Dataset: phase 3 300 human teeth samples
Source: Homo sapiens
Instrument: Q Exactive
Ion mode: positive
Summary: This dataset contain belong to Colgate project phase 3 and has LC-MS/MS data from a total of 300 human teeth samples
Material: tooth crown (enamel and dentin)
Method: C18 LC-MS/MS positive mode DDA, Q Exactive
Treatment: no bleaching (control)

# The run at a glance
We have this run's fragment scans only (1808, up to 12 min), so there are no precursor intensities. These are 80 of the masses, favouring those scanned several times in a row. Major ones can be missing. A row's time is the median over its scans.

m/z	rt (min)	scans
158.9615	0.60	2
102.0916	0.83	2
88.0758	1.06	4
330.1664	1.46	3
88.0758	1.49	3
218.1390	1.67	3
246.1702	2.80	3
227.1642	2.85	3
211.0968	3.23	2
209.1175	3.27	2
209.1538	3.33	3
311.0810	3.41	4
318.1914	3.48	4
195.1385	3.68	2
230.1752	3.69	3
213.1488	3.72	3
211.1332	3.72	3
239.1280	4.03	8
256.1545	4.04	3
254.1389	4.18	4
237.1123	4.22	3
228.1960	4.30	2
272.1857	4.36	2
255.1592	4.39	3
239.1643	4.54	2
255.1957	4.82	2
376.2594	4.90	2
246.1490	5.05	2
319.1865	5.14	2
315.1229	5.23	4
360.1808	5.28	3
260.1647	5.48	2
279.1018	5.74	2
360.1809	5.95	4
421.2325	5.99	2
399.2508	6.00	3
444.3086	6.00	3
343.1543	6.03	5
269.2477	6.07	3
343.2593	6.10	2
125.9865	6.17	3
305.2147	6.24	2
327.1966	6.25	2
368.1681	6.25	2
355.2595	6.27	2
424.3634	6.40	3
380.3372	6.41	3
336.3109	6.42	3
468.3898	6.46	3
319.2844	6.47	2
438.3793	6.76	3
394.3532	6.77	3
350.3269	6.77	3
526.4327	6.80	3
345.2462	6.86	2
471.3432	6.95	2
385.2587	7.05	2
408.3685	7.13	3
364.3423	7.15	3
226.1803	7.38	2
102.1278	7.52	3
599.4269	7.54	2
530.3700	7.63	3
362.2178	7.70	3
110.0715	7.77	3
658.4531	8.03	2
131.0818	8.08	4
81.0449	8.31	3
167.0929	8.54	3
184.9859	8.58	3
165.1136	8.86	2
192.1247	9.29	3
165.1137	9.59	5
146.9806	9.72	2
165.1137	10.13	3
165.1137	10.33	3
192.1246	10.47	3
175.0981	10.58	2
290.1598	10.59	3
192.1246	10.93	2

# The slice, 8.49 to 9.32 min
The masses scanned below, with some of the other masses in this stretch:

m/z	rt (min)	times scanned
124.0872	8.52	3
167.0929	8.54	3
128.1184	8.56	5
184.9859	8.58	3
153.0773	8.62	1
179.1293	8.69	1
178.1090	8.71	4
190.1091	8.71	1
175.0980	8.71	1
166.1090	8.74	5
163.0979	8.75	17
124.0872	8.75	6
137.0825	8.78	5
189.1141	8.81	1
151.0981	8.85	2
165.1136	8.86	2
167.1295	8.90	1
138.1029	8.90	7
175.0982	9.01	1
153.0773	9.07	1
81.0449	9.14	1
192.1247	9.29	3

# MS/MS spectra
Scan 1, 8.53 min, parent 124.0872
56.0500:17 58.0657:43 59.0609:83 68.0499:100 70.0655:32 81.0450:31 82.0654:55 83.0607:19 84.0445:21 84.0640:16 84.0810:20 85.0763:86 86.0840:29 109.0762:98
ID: The ion is C6H10N3+. (p = 0.92).
Fragment ions: m/z 85.0763 C4H9N2+ (loss of C2HN) | m/z 84.0810 C5H10N+ (loss of CN2) | m/z 83.0607 C4H7N2+ (loss of C2H3N) | m/z 82.0654 C5H8N+ (loss of CH2N2) | m/z 81.0450 C4H5N2+ (loss of C2H5N) | m/z 70.0655 C4H8N+ (loss of C2H2N2) | m/z 68.0499 C4H6N+ (loss of C2H4N2) | m/z 59.0609 C2H7N2+ (loss of C4H3N) | m/z 58.0657 C3H8N+ (loss of C3H2N2) | m/z 56.0500 C3H6N+ (loss of C3H4N2)

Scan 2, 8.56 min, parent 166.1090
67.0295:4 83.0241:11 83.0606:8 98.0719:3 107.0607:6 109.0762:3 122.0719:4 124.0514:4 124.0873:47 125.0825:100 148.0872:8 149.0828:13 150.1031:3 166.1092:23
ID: The ion is C7H12N5+. (p = 1.00).
Fragment ions: m/z 166.1092 precursor | m/z 149.0828 C7H9N4+ (loss of NH3) | m/z 125.0825 C5H9N4+ (loss of C2H3N) | m/z 124.0873 C6H10N3+ (loss of CH2N2) | m/z 122.0719 C6H8N3+ (loss of CH4N2) | m/z 107.0607 C6H7N2+ (loss of CH5N3) | m/z 83.0606 C4H7N2+ (loss of C3H5N3) | m/z 67.0295 C3H3N2+ (loss of C4H9N3)

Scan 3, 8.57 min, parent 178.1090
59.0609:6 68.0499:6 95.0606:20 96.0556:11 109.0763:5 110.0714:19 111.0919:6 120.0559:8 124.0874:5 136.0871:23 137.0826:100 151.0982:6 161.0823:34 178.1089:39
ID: The ion is C8H12N5+. (p = 1.00).
Fragment ions: m/z 178.1089 precursor | m/z 161.0823 C8H9N4+ (loss of NH3) | m/z 151.0982 C7H11N4+ (loss of HCN) | m/z 137.0826 C6H9N4+ (loss of C2H3N) | m/z 136.0871 C7H10N3+ (loss of CH2N2) | m/z 124.0874 C6H10N3+ (loss of C2H2N2) | m/z 120.0559 C6H6N3+ (loss of C2H6N2) | m/z 111.0919 C6H11N2+ (loss of C2HN3) | m/z 110.0714 C5H8N3+ (loss of C3H4N2) | m/z 109.0763 C6H9N2+ (loss of C2H3N3) | m/z 96.0556 C4H6N3+ (loss of C4H6N2) | m/z 95.0606 C5H7N2+ (loss of C3H5N3) | m/z 68.0499 C4H6N+ | m/z 59.0609 C2H7N2+

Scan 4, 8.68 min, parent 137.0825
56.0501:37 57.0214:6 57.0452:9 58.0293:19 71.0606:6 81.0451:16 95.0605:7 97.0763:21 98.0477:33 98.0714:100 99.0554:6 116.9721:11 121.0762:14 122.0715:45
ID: The ion is C6H9N4+. (p = 0.99).
Fragment ions: m/z 98.0714 C4H8N3+ (loss of C2HN) | m/z 97.0763 C5H9N2+ (loss of CN2) | m/z 95.0605 C5H7N2+ (loss of CH2N2) | m/z 81.0451 C4H5N2+ (loss of C2H4N2) | m/z 71.0606 C3H7N2+ (loss of C3H2N2) | m/z 57.0452 C2H5N2+ (loss of C4H4N2) | m/z 56.0501 C3H6N+ (loss of C3H3N3)

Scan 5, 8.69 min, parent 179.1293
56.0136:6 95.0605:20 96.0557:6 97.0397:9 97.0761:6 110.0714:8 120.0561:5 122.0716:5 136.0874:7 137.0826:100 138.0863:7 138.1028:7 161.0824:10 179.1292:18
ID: The ion is C9H15N4+. (p = 1.00).
Fragment ions: m/z 179.1292 precursor | m/z 138.1028 C7H12N3+ (loss of C2H3N) | m/z 137.0826 C6H9N4+ (loss of C3H6) | m/z 136.0874 C7H10N3+ (loss of C2H5N) | m/z 122.0716 C6H8N3+ (loss of C3H7N) | m/z 120.0561 C6H6N3+ (loss of C3H9N) | m/z 110.0714 C5H8N3+ (loss of C4H7N) | m/z 97.0761 C5H9N2+ (loss of C4H6N2) | m/z 96.0557 C4H6N3+ (loss of C5H9N) | m/z 95.0605 C5H7N2+ (loss of C4H8N2)

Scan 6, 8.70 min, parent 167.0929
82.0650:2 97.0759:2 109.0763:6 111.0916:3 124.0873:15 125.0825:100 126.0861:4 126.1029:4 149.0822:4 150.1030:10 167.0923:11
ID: The ion is C7H11N4O+. (p = 0.98). Class: Organonitrogen compounds.
Fragment ions: m/z 167.0923 precursor | m/z 125.0825 C5H9N4+ (loss of C2H2O) | m/z 124.0873 C6H10N3+ (loss of HNCO) | m/z 109.0763 C6H9N2+ (loss of CH2N2O)

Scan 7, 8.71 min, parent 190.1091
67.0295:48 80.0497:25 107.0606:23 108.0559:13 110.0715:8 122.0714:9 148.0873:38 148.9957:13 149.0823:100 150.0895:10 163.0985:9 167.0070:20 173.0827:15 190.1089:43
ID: The ion is C9H12N5+. (p = 1.00).
Fragment ions: m/z 190.1089 precursor | m/z 173.0827 C9H9N4+ (loss of NH3) | m/z 163.0985 C8H11N4+ (loss of HCN) | m/z 149.0823 C7H9N4+ (loss of C2H3N) | m/z 148.0873 C8H10N3+ (loss of CH2N2) | m/z 122.0714 C6H8N3+ (loss of C3H4N2) | m/z 110.0715 C5H8N3+ (loss of C4H4N2) | m/z 108.0559 C5H6N3+ (loss of C4H6N2) | m/z 107.0606 C6H7N2+ (loss of C3H5N3) | m/z 80.0497 C5H6N+ | m/z 67.0295 C3H3N2+

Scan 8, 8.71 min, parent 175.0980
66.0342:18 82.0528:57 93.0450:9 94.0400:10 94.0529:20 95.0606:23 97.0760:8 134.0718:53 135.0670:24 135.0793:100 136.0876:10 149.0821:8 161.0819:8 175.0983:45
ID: The ion is C9H11N4+. (p = 1.00).
Fragment ions: m/z 175.0983 precursor | m/z 161.0819 C8H9N4+ (loss of CH2) | m/z 149.0821 C7H9N4+ (loss of C2H2) | m/z 136.0876 C7H10N3+ (loss of C2HN) | m/z 135.0793 C7H9N3+• | m/z 135.0670 C6H7N4+ (loss of C3H4) | m/z 134.0718 C7H8N3+ (loss of C2H3N) | m/z 97.0760 C5H9N2+ (loss of C4H2N2) | m/z 95.0606 C5H7N2+ (loss of C4H4N2) | m/z 94.0529 C5H6N2+• | m/z 94.0400 C4H4N3+ (loss of C5H7N) | m/z 93.0450 C5H5N2+ (loss of C4H6N2) | m/z 66.0342 C4H4N+

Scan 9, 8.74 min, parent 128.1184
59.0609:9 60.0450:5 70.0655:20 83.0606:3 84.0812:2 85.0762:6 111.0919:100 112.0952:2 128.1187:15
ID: The ion is C6H14N3+. (p = 1.00).
Fragment ions: m/z 128.1187 precursor | m/z 111.0919 C6H11N2+ (loss of NH3) | m/z 85.0762 C4H9N2+ (loss of C2H5N) | m/z 70.0655 C4H8N+ (loss of C2H6N2) | m/z 59.0609 C2H7N2+ (loss of C4H7N)
Chance of each structure for C6H13N3 [M+H]+: 12% (2-methyl-1,4,5,6-tetrahydropyrimidin-6-yl)methanamine, CC1=NCCC(CN)N1 | 6% 3-(3-aminopropylamino)propanenitrile, N#CCCNCCCN | 82% something else

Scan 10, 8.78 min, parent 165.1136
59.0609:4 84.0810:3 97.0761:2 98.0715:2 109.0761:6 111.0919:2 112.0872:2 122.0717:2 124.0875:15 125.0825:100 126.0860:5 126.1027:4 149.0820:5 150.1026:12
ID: The ion is C8H13N4+. (p = 0.95).
Fragment ions: m/z 149.0820 C7H9N4+ (loss of CH4) | m/z 126.1027 C6H12N3+ (loss of C2HN) | m/z 125.0825 C5H9N4+ (loss of C3H4) | m/z 124.0875 C6H10N3+ (loss of C2H3N) | m/z 109.0761 C6H9N2+ (loss of C2H4N2)

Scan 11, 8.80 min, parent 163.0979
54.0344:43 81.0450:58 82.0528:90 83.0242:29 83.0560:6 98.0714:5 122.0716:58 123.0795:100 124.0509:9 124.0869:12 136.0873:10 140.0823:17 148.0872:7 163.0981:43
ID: The ion is C8H11N4+. (p = 1.00).
Fragment ions: m/z 163.0981 precursor | m/z 136.0873 C7H10N3+ (loss of HCN) | m/z 124.0869 C6H10N3+ (loss of C2HN) | m/z 123.0795 C6H9N3+• | m/z 122.0716 C6H8N3+ (loss of C2H3N) | m/z 98.0714 C4H8N3+ (loss of C4H3N) | m/z 81.0450 C4H5N2+ (loss of C4H6N2) | m/z 54.0344 C3H4N+

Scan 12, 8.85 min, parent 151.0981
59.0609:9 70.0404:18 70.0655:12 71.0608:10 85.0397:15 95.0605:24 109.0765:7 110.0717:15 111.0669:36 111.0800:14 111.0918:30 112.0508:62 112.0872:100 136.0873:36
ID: The ion is C7H11N4+. (p = 0.98).
Fragment ions: m/z 112.0872 C5H10N3+ (loss of C2HN) | m/z 111.0918 C6H11N2+ (loss of CN2) | m/z 111.0669 C4H7N4+ (loss of C3H4) | m/z 110.0717 C5H8N3+ (loss of C2H3N) | m/z 109.0765 C6H9N2+ (loss of CH2N2) | m/z 95.0605 C5H7N2+ (loss of C2H4N2) | m/z 71.0608 C3H7N2+ (loss of C4H4N2) | m/z 70.0655 C4H8N+ (loss of C3H3N3) | m/z 59.0609 C2H7N2+ (loss of C5H4N2)

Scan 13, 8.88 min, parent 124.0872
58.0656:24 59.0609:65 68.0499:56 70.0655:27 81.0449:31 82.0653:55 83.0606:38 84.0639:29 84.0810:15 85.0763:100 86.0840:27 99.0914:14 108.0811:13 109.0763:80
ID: The ion is C6H10N3+. (p = 0.92).
Fragment ions: m/z 85.0763 C4H9N2+ (loss of C2HN) | m/z 84.0810 C5H10N+ (loss of CN2) | m/z 83.0606 C4H7N2+ (loss of C2H3N) | m/z 82.0653 C5H8N+ (loss of CH2N2) | m/z 81.0449 C4H5N2+ (loss of C2H5N) | m/z 70.0655 C4H8N+ (loss of C2H2N2) | m/z 68.0499 C4H6N+ (loss of C2H4N2) | m/z 59.0609 C2H7N2+ (loss of C4H3N) | m/z 58.0656 C3H8N+ (loss of C3H2N2)

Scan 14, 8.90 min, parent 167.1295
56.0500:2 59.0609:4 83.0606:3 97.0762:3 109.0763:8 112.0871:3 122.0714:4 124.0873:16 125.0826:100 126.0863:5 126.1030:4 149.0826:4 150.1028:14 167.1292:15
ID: The ion is C8H15N4+. (p = 1.00).
Fragment ions: m/z 167.1292 precursor | m/z 150.1028 C8H12N3+ (loss of NH3) | m/z 126.1030 C6H12N3+ (loss of C2H3N) | m/z 125.0826 C5H9N4+ (loss of C3H6) | m/z 124.0873 C6H10N3+ (loss of C2H5N) | m/z 122.0714 C6H8N3+ (loss of C2H7N) | m/z 109.0763 C6H9N2+ (loss of C2H6N2)

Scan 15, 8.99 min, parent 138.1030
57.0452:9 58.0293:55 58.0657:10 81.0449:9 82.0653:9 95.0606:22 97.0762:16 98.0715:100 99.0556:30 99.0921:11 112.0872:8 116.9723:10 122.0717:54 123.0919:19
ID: The ion is C7H12N3+. (p = 0.99).
Fragment ions: m/z 122.0717 C6H8N3+ (loss of CH4) | m/z 112.0872 C5H10N3+ (loss of C2H2) | m/z 99.0921 C5H11N2+ (loss of C2HN) | m/z 98.0715 C4H8N3+ (loss of C3H4) | m/z 97.0762 C5H9N2+ (loss of C2H3N) | m/z 95.0606 C5H7N2+ (loss of C2H5N) | m/z 82.0653 C5H8N+ (loss of C2H4N2) | m/z 81.0449 C4H5N2+ (loss of C3H7N) | m/z 58.0657 C3H8N+ (loss of C4H4N2) | m/z 57.0452 C2H5N2+ (loss of C5H7N)

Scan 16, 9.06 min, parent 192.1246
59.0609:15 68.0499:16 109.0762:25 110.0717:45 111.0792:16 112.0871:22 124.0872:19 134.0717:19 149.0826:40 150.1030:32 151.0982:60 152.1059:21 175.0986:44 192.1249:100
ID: The ion is C9H14N5+. (p = 1.00).
Fragment ions: m/z 192.1249 precursor | m/z 175.0986 C9H11N4+ (loss of NH3) | m/z 152.1059 C7H12N4+• | m/z 151.0982 C7H11N4+ (loss of C2H3N) | m/z 150.1030 C8H12N3+ (loss of CH2N2) | m/z 149.0826 C7H9N4+ (loss of C2H5N) | m/z 134.0717 C7H8N3+ (loss of C2H6N2) | m/z 124.0872 C6H10N3+ (loss of C3H4N2) | m/z 112.0871 C5H10N3+ (loss of C4H4N2) | m/z 110.0717 C5H8N3+ (loss of C4H6N2) | m/z 109.0762 C6H9N2+ (loss of C3H5N3) | m/z 68.0499 C4H6N+ | m/z 59.0609 C2H7N2+

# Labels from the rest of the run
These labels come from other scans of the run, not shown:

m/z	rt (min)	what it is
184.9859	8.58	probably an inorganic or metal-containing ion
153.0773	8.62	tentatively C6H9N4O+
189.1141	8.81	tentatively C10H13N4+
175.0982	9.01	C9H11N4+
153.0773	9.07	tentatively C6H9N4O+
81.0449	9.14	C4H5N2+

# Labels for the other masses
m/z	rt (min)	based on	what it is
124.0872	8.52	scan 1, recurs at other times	C6H10N3+ (perhaps background, or a peak's tail)
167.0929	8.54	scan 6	C7H11N4O+
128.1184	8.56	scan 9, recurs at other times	C6H14N3+ (perhaps background, or a peak's tail)
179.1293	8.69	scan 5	C9H15N4+
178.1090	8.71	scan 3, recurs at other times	C8H12N5+ (perhaps background, or a peak's tail)
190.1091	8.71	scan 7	C9H12N5+
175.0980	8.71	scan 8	C9H11N4+
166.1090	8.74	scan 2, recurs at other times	C7H12N5+ (perhaps background, or a peak's tail)
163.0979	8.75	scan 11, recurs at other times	C8H11N4+ (perhaps background, or a peak's tail)
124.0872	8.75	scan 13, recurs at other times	C6H10N3+ (perhaps background, or a peak's tail)
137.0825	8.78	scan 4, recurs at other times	C6H9N4+ (perhaps background, or a peak's tail)
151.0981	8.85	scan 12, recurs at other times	C7H11N4+ (perhaps background, or a peak's tail)
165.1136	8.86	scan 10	C8H13N4+
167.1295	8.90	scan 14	C8H15N4+
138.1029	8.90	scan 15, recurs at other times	C7H12N3+ (perhaps background, or a peak's tail)
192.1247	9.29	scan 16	C9H14N5+